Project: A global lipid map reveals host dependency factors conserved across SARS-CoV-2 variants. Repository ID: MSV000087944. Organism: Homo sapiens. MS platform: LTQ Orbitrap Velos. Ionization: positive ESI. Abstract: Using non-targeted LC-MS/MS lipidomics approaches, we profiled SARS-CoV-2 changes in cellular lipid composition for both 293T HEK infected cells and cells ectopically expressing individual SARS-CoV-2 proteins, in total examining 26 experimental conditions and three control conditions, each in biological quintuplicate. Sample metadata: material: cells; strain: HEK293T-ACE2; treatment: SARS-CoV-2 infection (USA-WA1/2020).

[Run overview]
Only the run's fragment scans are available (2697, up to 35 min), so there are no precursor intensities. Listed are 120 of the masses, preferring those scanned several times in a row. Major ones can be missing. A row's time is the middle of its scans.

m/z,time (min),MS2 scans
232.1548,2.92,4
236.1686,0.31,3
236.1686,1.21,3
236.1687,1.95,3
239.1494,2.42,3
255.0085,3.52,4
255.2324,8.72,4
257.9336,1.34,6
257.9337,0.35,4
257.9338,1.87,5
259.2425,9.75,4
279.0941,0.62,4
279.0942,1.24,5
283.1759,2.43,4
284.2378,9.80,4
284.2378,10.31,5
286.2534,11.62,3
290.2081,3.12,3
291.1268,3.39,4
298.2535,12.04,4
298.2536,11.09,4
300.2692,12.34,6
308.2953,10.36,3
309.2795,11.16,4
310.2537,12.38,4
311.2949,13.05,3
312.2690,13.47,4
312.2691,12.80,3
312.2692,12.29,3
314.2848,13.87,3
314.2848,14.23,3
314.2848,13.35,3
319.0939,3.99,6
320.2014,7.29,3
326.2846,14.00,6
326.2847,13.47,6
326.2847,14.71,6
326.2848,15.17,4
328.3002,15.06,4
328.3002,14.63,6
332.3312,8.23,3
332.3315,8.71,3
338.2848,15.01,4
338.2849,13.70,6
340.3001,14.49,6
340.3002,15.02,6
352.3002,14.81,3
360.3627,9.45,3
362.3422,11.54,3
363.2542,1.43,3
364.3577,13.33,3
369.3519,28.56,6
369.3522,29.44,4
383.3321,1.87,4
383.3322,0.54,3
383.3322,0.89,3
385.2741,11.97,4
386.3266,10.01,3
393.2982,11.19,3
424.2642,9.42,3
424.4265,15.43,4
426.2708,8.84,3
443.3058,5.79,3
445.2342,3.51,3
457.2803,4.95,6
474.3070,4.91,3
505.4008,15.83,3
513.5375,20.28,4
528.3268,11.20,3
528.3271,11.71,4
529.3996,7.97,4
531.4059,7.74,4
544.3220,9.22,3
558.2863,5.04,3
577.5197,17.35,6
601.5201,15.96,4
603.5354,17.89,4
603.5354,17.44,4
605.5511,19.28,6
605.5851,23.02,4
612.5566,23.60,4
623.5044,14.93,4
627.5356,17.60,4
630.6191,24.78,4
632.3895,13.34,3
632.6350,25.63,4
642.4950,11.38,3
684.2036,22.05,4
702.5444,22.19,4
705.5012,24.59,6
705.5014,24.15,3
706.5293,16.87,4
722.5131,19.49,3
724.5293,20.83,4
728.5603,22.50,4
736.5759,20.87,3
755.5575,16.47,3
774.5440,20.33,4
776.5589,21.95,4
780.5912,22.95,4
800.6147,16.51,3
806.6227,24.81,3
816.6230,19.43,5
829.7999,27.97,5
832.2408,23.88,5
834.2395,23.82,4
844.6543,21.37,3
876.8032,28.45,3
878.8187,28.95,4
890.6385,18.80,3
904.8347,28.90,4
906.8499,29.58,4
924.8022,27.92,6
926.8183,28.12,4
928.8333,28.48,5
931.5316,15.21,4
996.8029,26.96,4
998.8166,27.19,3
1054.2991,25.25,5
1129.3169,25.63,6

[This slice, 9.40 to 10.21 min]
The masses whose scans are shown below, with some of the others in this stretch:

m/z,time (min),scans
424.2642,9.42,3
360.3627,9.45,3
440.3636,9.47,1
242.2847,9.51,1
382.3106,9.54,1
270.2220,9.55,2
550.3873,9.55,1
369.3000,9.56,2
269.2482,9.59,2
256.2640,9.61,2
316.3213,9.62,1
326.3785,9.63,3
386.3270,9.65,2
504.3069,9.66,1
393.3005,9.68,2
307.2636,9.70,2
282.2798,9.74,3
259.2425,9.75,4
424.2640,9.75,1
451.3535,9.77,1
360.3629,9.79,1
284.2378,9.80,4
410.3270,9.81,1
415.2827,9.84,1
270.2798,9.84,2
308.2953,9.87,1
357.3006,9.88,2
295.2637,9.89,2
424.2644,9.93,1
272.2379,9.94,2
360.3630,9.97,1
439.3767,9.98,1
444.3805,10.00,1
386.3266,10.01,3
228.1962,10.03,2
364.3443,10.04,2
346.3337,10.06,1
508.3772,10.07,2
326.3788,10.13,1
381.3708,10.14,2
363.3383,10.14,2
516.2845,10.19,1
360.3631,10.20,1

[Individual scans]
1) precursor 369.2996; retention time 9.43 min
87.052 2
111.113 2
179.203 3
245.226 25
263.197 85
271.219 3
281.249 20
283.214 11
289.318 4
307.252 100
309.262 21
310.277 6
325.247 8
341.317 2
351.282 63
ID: Tentative composition C22H41O4+. A better scan would help confirm this. Some main peaks are unassigned, so the spectrum may be mixed.

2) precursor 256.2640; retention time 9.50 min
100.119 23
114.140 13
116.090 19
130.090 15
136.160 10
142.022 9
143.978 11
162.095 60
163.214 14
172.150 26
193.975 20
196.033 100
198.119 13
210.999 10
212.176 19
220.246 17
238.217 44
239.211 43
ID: Tentative composition C16H34NO+. A better scan would help confirm this. Some main peaks are unassigned, so the spectrum may be mixed.

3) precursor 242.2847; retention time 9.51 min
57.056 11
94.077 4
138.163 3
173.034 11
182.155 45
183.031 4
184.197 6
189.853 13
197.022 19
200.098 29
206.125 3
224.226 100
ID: Ion formula C16H36N+; adduct and structure open. Some main peaks are unassigned, so the spectrum may be mixed.

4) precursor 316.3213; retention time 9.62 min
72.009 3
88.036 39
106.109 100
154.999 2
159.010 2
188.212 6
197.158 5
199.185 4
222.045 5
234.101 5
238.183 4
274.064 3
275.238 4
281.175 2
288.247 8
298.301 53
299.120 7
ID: Tentative composition C19H42NO2+. Some main peaks are unassigned, so the spectrum may be mixed.

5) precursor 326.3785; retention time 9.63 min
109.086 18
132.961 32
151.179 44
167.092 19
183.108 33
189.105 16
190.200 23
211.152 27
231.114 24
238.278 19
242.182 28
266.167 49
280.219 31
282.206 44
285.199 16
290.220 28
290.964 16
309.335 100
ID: Tentative composition C22H48N+.

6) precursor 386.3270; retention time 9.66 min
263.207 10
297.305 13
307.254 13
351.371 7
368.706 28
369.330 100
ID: Tentative composition C22H44NO4+. Some main peaks are unassigned, so the spectrum may be mixed.

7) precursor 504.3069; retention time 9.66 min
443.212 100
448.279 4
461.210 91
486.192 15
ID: Ion formula C23H48NNaO7P+; adduct and structure open. A better scan would help confirm this. Some main peaks are unassigned, so the spectrum may be mixed.

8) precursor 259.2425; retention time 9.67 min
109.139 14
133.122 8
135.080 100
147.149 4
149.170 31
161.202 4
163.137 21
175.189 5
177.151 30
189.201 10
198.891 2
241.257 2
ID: Ion formula C19H31+; adduct and structure open. A better scan would help confirm this. Some main peaks are unassigned, so the spectrum may be mixed.

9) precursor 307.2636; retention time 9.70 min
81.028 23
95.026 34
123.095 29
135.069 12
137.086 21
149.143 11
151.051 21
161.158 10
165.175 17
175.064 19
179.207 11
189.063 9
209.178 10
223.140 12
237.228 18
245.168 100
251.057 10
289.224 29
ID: Ion formula C20H35O2+; adduct and structure open. A better scan would help confirm this. Some main peaks are unassigned, so the spectrum may be mixed.

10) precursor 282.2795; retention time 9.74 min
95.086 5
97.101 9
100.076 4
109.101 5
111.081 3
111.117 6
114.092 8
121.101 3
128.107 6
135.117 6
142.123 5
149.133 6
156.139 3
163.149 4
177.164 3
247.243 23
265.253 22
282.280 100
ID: Tentatively the lipid FA 18:1 amide (C18H35NO, [M+H]+). (p = 0.61).
Peaks:
- 95.086: C7H11+
- 97.101: C7H13+
- 100.076: C5H10NO+
- 109.101: C8H13+
- 111.081: C7H11O+
- 111.117: C8H15+
- 114.092: C6H12NO+
- 121.101: C9H13+
- 128.107: C7H14NO+
- 135.117: C10H15+
- 142.123: C8H16NO+
- 149.133: C11H17+
- 156.139: C9H18NO+
- 247.243: C18H31+
- 265.253: C18H33O+
- 282.280: C18H36NO+ (precursor)

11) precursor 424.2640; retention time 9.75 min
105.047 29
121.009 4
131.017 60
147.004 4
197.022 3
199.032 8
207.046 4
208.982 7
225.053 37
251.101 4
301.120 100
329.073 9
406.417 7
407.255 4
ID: Ion formula C30H34NO+; adduct and structure open. A better scan would help confirm this. Some main peaks are unassigned, so the spectrum may be mixed.

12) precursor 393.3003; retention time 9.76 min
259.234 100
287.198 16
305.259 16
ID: Tentative composition C24H41O4+. Some main peaks are unassigned, so the spectrum may be mixed.

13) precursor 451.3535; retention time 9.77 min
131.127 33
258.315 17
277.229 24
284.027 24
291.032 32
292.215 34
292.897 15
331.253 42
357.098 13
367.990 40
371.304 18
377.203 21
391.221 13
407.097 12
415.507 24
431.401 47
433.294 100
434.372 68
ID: Tentative composition C26H47N2O4+. A better scan would help confirm this. Some main peaks are unassigned, so the spectrum may be mixed.

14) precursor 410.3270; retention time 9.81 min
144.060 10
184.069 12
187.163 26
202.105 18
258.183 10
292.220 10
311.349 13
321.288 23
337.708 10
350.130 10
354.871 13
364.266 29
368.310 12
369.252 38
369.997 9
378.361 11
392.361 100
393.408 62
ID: Tentative composition C24H44NO4+. A better scan would help confirm this. Some main peaks are unassigned, so the spectrum may be mixed.

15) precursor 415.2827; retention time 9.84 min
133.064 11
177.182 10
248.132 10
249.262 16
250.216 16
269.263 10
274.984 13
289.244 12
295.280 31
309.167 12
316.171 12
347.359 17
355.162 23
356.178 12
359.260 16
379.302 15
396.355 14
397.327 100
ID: Tentative composition C24H40NaO4+. Some main peaks are unassigned, so the spectrum may be mixed.

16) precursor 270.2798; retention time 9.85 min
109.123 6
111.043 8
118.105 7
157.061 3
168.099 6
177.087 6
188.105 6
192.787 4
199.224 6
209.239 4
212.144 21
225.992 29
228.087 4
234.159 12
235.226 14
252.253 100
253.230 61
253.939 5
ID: Tentative composition C17H36NO+. A better scan would help confirm this. Some main peaks are unassigned, so the spectrum may be mixed.

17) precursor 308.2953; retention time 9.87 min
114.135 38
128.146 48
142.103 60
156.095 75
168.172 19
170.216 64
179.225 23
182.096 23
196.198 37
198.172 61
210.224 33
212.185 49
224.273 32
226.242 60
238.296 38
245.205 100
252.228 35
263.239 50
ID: Tentative composition C20H38NO+. A better scan would help confirm this. Some main peaks are unassigned, so the spectrum may be mixed.

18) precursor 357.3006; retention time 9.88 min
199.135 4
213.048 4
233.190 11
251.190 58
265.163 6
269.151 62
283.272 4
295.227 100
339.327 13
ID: Tentative composition C21H41O4+. Some main peaks are unassigned, so the spectrum may be mixed.

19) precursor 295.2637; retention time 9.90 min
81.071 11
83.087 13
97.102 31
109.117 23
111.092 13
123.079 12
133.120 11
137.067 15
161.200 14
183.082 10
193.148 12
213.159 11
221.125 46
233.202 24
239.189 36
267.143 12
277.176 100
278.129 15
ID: Tentative composition C19H35O2+. Some main peaks are unassigned, so the spectrum may be mixed.

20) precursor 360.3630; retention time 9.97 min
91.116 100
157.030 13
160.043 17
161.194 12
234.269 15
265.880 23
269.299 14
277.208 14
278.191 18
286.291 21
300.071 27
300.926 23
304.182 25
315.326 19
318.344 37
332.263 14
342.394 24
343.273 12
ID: Ion formula C25H46N+; adduct and structure open. A better scan would help confirm this.

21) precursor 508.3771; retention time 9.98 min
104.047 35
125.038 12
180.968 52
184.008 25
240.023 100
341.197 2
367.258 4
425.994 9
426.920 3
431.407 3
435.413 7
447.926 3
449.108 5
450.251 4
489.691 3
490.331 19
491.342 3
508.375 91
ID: Tentative composition C26H55NO6P+.

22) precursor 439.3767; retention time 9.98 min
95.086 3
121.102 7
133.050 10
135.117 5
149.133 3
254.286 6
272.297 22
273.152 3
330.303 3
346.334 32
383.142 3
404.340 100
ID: Precursor loses H2O + NH3 to 404.340. Small ions: 135.117 C10H15+, 133.050 C5H9O4+, 121.102 C9H13+.

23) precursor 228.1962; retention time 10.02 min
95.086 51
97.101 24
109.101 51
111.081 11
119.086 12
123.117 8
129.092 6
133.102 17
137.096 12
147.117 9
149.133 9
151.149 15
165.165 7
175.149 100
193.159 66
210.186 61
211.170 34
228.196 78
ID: Ion formula C13H26NO2+; adduct and structure open. (p = 1.00).
Peaks:
- 95.086: C7H11+
- 97.101: C7H13+
- 109.101: C8H13+
- 111.081: C7H11O+
- 119.086: C9H11+
- 123.117: C9H15+
- 129.092: C7H13O2+
- 133.102: C10H13+
- 147.117: C11H15+
- 149.133: C11H17+
- 151.149: C11H19+
- 165.165: C12H21+
- 175.149: C13H19+
- 193.159: C13H21O+
- 210.186: C13H24NO+
- 211.170: C13H23O2+
- 228.196: C13H26NO2+ (precursor)

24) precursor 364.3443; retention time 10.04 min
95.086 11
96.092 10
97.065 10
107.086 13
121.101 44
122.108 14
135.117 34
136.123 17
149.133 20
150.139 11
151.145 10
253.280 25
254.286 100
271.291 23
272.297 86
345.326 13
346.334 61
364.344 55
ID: Precursor loses H2O to 346.334. Small ions: 149.133 C11H17+, 135.117 C10H15+, 121.101 C9H13+, 107.086 C8H11+, 97.065 C6H9O+, 95.086 C7H11+.

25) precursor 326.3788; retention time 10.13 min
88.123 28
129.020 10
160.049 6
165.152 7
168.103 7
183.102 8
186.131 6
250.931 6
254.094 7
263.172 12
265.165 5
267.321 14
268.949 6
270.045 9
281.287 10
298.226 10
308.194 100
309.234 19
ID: Tentative composition C22H48N+.

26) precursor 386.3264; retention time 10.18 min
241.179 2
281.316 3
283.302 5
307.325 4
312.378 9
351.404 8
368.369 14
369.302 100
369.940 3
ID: Ion formula C22H44NO4+; adduct and structure open. (p = 0.97).
Ranked candidates for C22H40O4 [M+NH4]+:
- Octadecyl fumarate, CCCCCCCCCCCCCCCCCCOC(=O)C=CC(=O)O 17%
- 1,4,15,18-tetraoxadispiro[4.8.414.85]hexacosane, C1CCCCC2(CCCCCCCCC3(CCC1)OCCO3)OCCO2 6%
- other 77%
Peaks:
- 369.302: C22H41O4+

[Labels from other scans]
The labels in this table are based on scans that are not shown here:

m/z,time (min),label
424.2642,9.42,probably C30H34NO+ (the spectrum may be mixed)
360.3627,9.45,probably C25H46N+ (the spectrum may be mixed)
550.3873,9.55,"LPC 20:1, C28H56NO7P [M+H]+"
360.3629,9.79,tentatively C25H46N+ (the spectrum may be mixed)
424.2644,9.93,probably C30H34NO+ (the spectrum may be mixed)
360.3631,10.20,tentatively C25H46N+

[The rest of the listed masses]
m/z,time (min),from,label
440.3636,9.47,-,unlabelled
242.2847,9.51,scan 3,probably C16H36N+ (the spectrum may be mixed)
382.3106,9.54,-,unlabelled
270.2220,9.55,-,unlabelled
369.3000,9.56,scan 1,tentatively C22H41O4+ (the spectrum may be mixed)
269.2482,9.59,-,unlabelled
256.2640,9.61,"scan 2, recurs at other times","tentatively C16H34NO+ (the spectrum may be mixed) (perhaps background, or a peak's tail)"
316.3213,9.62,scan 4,tentatively C19H42NO2+ (the spectrum may be mixed)
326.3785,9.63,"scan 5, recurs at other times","tentatively C22H48N+ (perhaps background, or a peak's tail)"
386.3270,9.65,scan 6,tentatively C22H44NO4+ (the spectrum may be mixed)
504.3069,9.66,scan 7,probably C23H48NNaO7P+ (the spectrum may be mixed)
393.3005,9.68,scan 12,tentatively C24H41O4+ (the spectrum may be mixed)
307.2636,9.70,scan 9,probably C20H35O2+ (the spectrum may be mixed)
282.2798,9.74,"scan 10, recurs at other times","tentatively FA 18:1 amide, C18H35NO [M+H]+, usually a lab contaminant (perhaps background, or a peak's tail)"
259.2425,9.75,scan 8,probably C19H31+ (the spectrum may be mixed)
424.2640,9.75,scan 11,probably C30H34NO+ (the spectrum may be mixed)
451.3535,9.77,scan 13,tentatively C26H47N2O4+ (the spectrum may be mixed)
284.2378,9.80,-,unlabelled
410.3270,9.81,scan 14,tentatively C24H44NO4+ (the spectrum may be mixed)
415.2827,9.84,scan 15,tentatively C24H40NaO4+ (the spectrum may be mixed)
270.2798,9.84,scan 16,tentatively C17H36NO+ (the spectrum may be mixed)
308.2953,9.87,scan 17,tentatively C20H38NO+ (the spectrum may be mixed)
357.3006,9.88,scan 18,tentatively C21H41O4+ (the spectrum may be mixed)
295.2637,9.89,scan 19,tentatively C19H35O2+ (the spectrum may be mixed)
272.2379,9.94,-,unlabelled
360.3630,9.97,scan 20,probably C25H46N+
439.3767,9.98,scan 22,unlabelled
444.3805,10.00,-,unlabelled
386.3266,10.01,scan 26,C22H44NO4+
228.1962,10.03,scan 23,C13H26NO2+
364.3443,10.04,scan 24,unlabelled
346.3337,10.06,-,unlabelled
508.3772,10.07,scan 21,tentatively C26H55NO6P+
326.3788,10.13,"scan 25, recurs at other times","tentatively C22H48N+ (perhaps background, or a peak's tail)"
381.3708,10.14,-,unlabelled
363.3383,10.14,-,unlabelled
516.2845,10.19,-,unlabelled